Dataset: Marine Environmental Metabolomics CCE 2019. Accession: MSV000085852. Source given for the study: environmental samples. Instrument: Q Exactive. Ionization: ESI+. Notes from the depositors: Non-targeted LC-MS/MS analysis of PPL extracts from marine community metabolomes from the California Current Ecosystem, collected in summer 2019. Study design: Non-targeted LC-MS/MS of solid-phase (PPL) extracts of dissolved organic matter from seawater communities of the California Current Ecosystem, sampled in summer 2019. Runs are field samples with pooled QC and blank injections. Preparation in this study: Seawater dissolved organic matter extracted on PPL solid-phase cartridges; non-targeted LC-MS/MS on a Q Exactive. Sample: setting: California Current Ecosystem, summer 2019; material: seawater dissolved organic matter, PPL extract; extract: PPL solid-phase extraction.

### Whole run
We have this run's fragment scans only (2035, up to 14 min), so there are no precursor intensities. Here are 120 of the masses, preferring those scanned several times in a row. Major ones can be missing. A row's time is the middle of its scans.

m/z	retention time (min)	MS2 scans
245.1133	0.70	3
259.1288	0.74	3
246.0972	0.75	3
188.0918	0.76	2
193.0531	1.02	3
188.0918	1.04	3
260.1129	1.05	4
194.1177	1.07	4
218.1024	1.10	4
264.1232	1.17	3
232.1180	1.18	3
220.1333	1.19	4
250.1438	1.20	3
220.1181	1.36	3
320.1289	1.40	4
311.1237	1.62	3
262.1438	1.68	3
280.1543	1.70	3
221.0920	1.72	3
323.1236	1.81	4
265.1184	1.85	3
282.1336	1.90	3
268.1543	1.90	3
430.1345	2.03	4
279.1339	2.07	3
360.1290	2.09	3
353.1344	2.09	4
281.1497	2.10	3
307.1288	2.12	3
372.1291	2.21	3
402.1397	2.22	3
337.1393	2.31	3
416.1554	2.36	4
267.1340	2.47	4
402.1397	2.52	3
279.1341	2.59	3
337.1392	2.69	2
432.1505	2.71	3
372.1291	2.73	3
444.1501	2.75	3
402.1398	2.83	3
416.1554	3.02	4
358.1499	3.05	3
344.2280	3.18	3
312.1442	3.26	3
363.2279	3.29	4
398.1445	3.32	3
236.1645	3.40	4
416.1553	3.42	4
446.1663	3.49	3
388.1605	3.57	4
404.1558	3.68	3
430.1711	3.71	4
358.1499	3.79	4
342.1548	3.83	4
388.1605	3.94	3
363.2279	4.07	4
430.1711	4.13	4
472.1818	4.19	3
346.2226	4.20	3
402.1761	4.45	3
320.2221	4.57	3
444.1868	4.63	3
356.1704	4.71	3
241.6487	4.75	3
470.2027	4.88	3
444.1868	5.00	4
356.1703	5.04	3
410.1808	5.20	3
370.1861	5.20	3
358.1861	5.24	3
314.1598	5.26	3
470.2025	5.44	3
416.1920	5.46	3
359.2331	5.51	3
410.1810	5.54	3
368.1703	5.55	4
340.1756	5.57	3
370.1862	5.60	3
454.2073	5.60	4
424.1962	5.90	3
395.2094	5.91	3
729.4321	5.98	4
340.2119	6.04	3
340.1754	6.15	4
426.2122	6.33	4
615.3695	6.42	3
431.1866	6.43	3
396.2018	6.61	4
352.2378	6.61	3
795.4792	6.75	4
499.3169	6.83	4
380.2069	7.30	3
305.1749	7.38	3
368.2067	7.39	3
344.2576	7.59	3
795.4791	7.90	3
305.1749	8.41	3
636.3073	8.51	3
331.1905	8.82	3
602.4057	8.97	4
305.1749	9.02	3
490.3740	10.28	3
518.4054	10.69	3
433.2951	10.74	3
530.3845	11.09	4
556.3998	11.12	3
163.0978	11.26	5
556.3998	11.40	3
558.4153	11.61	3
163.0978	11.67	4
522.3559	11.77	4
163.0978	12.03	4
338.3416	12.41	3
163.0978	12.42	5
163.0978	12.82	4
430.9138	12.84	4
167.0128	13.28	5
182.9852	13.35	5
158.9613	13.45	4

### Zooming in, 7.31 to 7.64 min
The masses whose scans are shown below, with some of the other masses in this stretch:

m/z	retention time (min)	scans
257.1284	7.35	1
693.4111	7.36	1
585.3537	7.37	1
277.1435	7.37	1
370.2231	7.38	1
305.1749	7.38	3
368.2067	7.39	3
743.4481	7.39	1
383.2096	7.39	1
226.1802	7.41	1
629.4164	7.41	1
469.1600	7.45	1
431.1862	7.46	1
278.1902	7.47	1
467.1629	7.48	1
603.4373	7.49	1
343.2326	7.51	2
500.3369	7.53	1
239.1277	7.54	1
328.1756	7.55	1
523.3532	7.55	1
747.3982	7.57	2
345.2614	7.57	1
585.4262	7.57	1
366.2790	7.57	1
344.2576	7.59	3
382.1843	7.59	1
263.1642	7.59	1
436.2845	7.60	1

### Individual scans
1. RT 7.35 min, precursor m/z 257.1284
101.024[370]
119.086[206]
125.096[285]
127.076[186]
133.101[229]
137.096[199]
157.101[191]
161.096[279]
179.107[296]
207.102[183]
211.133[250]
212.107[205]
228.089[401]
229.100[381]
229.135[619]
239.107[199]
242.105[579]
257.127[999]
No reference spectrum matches. No confident formula. Precursor loses CO to 229.135, CH3NO to 212.107. Small ions: 157.101 C12H13+, 137.096 C9H13O+, 133.101 C10H13+, 125.096 C8H13O+, 119.086 C9H11+.

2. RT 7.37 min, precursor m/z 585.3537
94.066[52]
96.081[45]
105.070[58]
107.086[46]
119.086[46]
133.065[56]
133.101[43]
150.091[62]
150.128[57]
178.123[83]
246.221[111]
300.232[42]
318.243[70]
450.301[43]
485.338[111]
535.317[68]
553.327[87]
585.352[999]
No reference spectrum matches. No confident formula. Small ions: 150.128 C10H16N+, 150.091 C9H12NO+, 133.101 C10H13+, 119.086 C9H11+, 107.086 C8H11+, 105.070 C8H9+, 96.081 C6H10N+, 94.066 C6H8N+.

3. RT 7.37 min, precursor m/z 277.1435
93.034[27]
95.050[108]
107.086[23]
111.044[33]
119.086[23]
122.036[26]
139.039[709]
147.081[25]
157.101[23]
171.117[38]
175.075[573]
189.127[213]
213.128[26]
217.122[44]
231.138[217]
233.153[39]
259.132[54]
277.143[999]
Ion formula C16H21O4+; adduct and structure open. Estimated probability 1.00.
Peaks:
- 95.050 C6H7O+
- 111.044 C6H7O2+
- 139.039 C7H7O3+
- 171.117 C13H15+
- 175.075 C11H11O2+
- 189.127 C13H17O+ loss of C3H4O3
- 231.138 C15H19O2+ loss of CH2O2
- 233.153 C15H21O2+ loss of CO2
- 277.143 C16H21O4+ precursor

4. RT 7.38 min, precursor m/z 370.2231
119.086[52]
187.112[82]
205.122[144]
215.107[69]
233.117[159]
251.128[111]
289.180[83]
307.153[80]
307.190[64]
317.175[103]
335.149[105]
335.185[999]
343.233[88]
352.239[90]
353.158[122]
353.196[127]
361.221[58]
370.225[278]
Likely formula C19H28O6 ([M+NH4]+, ion C19H32NO6+).

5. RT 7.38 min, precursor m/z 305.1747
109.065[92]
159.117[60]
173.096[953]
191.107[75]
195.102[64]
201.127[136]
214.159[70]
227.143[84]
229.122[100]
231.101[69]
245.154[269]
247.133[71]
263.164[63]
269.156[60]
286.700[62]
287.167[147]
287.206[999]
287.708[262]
Ion formula C18H25O4+; adduct and structure open. Estimated probability 0.99.
Peaks:
- 109.065 C7H9O+
- 159.117 C12H15+
- 173.096 C12H13O+
- 191.107 C12H15O2+
- 195.102 C11H15O3+
- 201.127 C14H17O+
- 227.143 C16H19O+ loss of C2H6O3
- 229.122 C15H17O2+ loss of C3H8O2
- 231.101 C14H15O3+ loss of C4H10O
- 245.154 C16H21O2+ loss of C2H4O2
- 247.133 C15H19O3+ loss of C3H6O
- 263.164 C16H23O3+ loss of C2H2O

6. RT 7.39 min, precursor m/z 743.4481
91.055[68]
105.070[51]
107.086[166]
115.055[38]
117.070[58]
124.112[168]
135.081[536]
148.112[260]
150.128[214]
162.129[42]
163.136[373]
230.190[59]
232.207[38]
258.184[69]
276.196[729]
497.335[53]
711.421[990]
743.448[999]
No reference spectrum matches. No confident formula. Small ions: 150.128 C10H16N+, 148.112 C10H14N+, 135.081 C9H11O+, 124.112 C8H14N+, 117.070 C9H9+, 107.086 C8H11+, 105.070 C8H9+, 91.055 C7H7+.

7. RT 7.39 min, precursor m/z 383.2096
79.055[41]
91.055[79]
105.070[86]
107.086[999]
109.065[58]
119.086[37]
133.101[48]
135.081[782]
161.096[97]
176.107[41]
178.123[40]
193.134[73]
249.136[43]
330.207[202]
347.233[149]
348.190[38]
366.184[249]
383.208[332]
Likely formula C20H31ClN2O3 ([M+H]+, ion C20H32ClN2O3+). Estimated probability 0.84.
Peaks:
- 79.055 C6H7+
- 91.055 C7H7+
- 105.070 C8H9+
- 107.086 C8H11+
- 109.065 C7H9O+
- 133.101 C10H13+
- 135.081 C9H11O+
- 161.096 C11H13O+
- 176.107 C11H14NO+
- 193.134 C11H17N2O+
- 366.184 C20H29ClNO3+ loss of NH3
- 383.208 C20H32ClN2O3+ precursor

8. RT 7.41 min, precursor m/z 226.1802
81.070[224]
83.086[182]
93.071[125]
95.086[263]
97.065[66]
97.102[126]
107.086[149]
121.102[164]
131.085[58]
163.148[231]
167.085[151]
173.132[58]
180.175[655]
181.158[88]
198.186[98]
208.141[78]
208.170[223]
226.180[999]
Ion formula C13H24NO2+; adduct and structure open. Estimated probability 1.00.
Peaks:
- 81.070 C6H9+
- 83.086 C6H11+
- 93.071 C7H9+
- 95.086 C7H11+
- 97.065 C6H9O+
- 97.102 C7H13+
- 107.086 C8H11+
- 121.102 C9H13+
- 131.085 C10H11+
- 163.148 C12H19+ loss of CH5NO2
- 173.132 C13H17+ loss of 2 H2O + NH3
- 180.175 C12H22N+ loss of CH2O2
- 181.158 C12H21O+ loss of CH3NO
- 198.186 C12H24NO+ loss of CO
- 208.170 C13H22NO+ loss of H2O
- 226.180 C13H24NO2+ precursor
Structure candidates, most likely first:
- 13-amino-13-oxotridecanoic acid, NC(=O)CCCCCCCCCCCC(=O)O as [M+H-H2O]+ (in silico) 0.09
- azacyclotetradecane-2,14-dione, O=C1CCCCCCCCCCCC(=O)N1 as [M+H]+ 0.03
- 12-(methylamino)-12-oxododecanoic acid, CNC(=O)CCCCCCCCCCC(=O)O as [M+H-H2O]+ 0.03
- something else 0.85

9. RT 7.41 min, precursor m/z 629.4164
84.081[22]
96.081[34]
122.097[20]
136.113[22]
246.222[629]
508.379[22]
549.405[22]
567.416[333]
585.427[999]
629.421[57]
Ion formula probably C36H57N2O7+. Estimated probability 0.53.
Peaks:
- 246.222 C17H28N+
- 567.416 C35H55N2O4+ loss of CH2O3
- 585.427 C35H57N2O5+ loss of CO2
- 629.421 C36H57N2O7+ precursor

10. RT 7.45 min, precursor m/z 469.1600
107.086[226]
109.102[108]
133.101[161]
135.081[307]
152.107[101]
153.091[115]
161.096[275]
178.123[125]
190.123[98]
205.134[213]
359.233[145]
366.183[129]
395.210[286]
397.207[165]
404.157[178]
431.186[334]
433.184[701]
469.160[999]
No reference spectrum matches. No confident formula. Precursor loses HCl to 433.184. Small ions: 161.096 C11H13O+, 135.081 C9H11O+, 133.101 C10H13+, 109.102 C8H13+, 107.086 C8H11+.

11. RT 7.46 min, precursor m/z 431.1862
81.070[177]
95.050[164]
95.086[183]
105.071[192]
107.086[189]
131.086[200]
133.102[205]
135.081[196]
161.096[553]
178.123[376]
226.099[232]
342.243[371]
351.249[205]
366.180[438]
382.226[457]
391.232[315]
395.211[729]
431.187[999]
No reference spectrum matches. No confident formula. Precursor loses HCl to 395.211. Small ions: 135.081 C9H11O+, 133.102 C10H13+, 131.086 C10H11+, 107.086 C8H11+, 105.071 C8H9+, 95.086 C7H11+, 95.050 C6H7O+, 81.070 C6H9+.

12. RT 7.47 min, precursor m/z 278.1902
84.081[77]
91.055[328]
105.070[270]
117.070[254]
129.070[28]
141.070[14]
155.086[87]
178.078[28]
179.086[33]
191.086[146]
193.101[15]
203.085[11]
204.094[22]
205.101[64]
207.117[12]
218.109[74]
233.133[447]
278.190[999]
Ion formula C20H24N+; adduct and structure open. Estimated probability 1.00. Likely class: Dibenzocycloheptenes.
Peaks:
- 84.081 C5H10N+
- 91.055 C7H7+
- 105.070 C8H9+
- 117.070 C9H9+
- 129.070 C10H9+
- 155.086 C12H11+
- 179.086 C14H11+ loss of C6H13N
- 191.086 C15H11+ loss of C5H13N
- 205.101 C16H13+ loss of C4H11N
- 218.109 C17H14+•
- 233.133 C18H17+ loss of C2H7N
- 278.190 C20H24N+ precursor

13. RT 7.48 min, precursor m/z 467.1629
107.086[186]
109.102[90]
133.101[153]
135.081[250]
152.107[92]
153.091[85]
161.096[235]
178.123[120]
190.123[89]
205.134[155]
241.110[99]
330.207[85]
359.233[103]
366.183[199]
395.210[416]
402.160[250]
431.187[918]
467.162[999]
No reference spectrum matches. No confident formula. Precursor loses HCl to 431.187. Small ions: 161.096 C11H13O+, 135.081 C9H11O+, 133.101 C10H13+, 109.102 C8H13+, 107.086 C8H11+.

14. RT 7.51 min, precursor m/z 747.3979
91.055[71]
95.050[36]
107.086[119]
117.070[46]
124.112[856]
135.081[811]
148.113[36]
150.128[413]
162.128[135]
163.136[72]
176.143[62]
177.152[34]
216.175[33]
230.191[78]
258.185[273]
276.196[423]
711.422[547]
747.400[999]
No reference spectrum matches. No confident formula. Small ions: 150.128 C10H16N+, 135.081 C9H11O+, 124.112 C8H14N+, 117.070 C9H9+, 107.086 C8H11+, 91.055 C7H7+.

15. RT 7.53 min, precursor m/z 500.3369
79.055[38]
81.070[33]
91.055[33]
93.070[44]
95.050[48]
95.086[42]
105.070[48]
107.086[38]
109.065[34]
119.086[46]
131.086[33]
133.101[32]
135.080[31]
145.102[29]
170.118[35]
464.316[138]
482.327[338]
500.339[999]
Likely formula C30H45NO5 ([M+H]+, ion C30H46NO5+). Estimated probability 0.87.
Peaks:
- 79.055 C6H7+
- 81.070 C6H9+
- 91.055 C7H7+
- 93.070 C7H9+
- 95.050 C6H7O+
- 95.086 C7H11+
- 105.070 C8H9+
- 107.086 C8H11+
- 109.065 C7H9O+
- 119.086 C9H11+
- 131.086 C10H11+
- 133.101 C10H13+
- 135.080 C9H11O+
- 170.118 C9H16NO2+
- 482.327 C30H44NO4+ loss of H2O
- 500.339 C30H46NO5+ precursor

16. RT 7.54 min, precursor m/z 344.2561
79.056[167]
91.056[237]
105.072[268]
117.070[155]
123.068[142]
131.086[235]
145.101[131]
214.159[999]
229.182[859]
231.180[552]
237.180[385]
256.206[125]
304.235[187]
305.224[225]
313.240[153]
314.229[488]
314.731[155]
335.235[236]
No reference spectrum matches. No confident formula. Small ions: 131.086 C10H11+, 117.070 C9H9+.

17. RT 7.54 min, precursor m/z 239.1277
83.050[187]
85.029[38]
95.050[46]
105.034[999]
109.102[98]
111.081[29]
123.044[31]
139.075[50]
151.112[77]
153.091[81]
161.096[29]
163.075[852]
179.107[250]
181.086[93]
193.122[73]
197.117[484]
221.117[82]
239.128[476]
Likely formula C13H18O4 ([M+H]+, ion C13H19O4+). Estimated probability 0.96. Likely class: Benzene and substituted derivatives.
Peaks:
- 83.050 C5H7O+
- 95.050 C6H7O+
- 105.034 C7H5O+
- 109.102 C8H13+
- 139.075 C8H11O2+
- 151.112 C10H15O+ loss of C3H4O3
- 153.091 C9H13O2+ loss of C4H6O2
- 163.075 C10H11O2+ loss of C3H8O2
- 179.107 C11H15O2+ loss of C2H4O2
- 181.086 C10H13O3+ loss of C3H6O
- 193.122 C12H17O2+ loss of CH2O2
- 197.117 C11H17O3+ loss of C2H2O
- 221.117 C13H17O3+ loss of H2O
- 239.128 C13H19O4+ precursor

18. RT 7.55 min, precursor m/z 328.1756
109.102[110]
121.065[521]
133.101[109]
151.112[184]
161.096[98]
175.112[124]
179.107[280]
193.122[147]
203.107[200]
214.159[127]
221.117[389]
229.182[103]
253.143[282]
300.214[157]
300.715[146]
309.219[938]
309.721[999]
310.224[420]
Ion formula probably C16H26NO6+.

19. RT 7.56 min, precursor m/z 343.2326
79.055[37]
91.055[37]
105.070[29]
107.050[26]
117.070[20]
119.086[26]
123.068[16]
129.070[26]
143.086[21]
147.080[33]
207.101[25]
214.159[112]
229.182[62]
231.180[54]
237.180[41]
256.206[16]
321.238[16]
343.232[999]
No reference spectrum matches. No confident formula. Small ions: 143.086 C11H11+, 129.070 C10H9+, 119.086 C9H11+, 117.070 C9H9+, 107.050 C7H7O+, 105.070 C8H9+, 91.055 C7H7+, 79.055 C6H7+. Commonly read as 91.055 (benzyl or tropylium), though other structures fit.

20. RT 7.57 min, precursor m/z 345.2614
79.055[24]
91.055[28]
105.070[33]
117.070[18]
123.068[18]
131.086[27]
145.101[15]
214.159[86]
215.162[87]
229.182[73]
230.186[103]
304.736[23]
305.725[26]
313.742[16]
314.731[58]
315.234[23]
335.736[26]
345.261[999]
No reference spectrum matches. No confident formula. Small ions: 131.086 C10H11+, 117.070 C9H9+, 105.070 C8H9+, 91.055 C7H7+, 79.055 C6H7+. Commonly read as 91.055 (benzyl or tropylium), though other structures fit.

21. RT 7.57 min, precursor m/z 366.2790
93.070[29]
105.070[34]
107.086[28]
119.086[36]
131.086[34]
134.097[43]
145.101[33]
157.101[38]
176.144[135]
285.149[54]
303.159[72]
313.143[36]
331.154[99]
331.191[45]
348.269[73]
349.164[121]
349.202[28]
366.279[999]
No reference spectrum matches. No confident formula. Precursor loses H2O to 348.269. Small ions: 134.097 C9H12N+, 131.086 C10H11+, 119.086 C9H11+, 107.086 C8H11+, 105.070 C8H9+, 93.070 C7H9+.

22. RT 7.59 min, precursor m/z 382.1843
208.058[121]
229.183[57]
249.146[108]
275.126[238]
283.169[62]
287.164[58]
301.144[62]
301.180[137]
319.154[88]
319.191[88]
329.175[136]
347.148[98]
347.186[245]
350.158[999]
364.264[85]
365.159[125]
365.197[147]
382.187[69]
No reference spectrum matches. No confident formula. Precursor loses NH3 to 365.159.

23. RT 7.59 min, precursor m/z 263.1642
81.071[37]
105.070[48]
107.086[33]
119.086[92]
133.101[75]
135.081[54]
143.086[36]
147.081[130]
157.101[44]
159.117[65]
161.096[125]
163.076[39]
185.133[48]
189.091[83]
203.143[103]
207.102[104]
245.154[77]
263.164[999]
Ion formula C16H23O3+; adduct and structure open. Estimated probability 1.00.
Peaks:
- 81.071 C6H9+
- 105.070 C8H9+
- 107.086 C8H11+
- 119.086 C9H11+
- 133.101 C10H13+
- 135.081 C9H11O+
- 143.086 C11H11+
- 147.081 C10H11O+
- 157.101 C12H13+
- 159.117 C12H15+
- 161.096 C11H13O+
- 163.076 C10H11O2+
- 185.133 C14H17+ loss of C2H6O3
- 189.091 C12H13O2+ loss of C4H10O
- 203.143 C14H19O+ loss of C2H4O2
- 207.102 C12H15O3+ loss of C4H8
- 245.154 C16H21O2+ loss of H2O
- 263.164 C16H23O3+ precursor

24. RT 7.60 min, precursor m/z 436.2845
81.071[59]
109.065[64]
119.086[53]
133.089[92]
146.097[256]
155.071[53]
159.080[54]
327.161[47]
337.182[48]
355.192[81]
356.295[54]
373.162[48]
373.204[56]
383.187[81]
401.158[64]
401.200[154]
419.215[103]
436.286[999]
Ion formula probably C28H38NO3+. Estimated probability 0.72.
Peaks:
- 81.071 C6H9+
- 109.065 C7H9O+
- 119.086 C9H11+
- 133.089 C9H11N+•
- 146.097 C10H12N+
- 155.071 C8H11O3+
- 159.080 C11H11O+
- 337.182 C22H25O3+ loss of C6H13N
- 436.286 C28H38NO3+ precursor

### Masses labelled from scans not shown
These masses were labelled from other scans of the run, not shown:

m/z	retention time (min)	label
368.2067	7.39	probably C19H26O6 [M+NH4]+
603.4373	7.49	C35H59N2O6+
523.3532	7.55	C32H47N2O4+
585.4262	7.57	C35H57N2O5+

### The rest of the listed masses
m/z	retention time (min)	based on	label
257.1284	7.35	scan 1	no label
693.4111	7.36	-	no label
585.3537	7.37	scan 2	no label
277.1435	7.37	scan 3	C16H21O4+
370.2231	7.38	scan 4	probably C19H28O6 [M+NH4]+
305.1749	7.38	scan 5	C18H25O4+
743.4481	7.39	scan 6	no label
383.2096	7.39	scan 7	probably C20H31ClN2O3 [M+H]+
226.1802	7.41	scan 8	C13H24NO2+
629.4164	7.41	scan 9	tentatively C36H57N2O7+
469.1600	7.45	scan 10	no label
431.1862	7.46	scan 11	no label
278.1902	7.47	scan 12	C20H24N+
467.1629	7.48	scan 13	no label
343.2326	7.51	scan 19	no label
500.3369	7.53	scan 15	probably C30H45NO5 [M+H]+
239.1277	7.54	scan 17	probably C13H18O4 [M+H]+
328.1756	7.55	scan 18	tentatively C16H26NO6+
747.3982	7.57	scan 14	no label
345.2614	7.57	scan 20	no label
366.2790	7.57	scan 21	no label
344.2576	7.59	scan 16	no label
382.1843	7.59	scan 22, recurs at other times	no label (perhaps background, or a peak's tail)
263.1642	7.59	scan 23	C16H23O3+
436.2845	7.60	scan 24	tentatively C28H38NO3+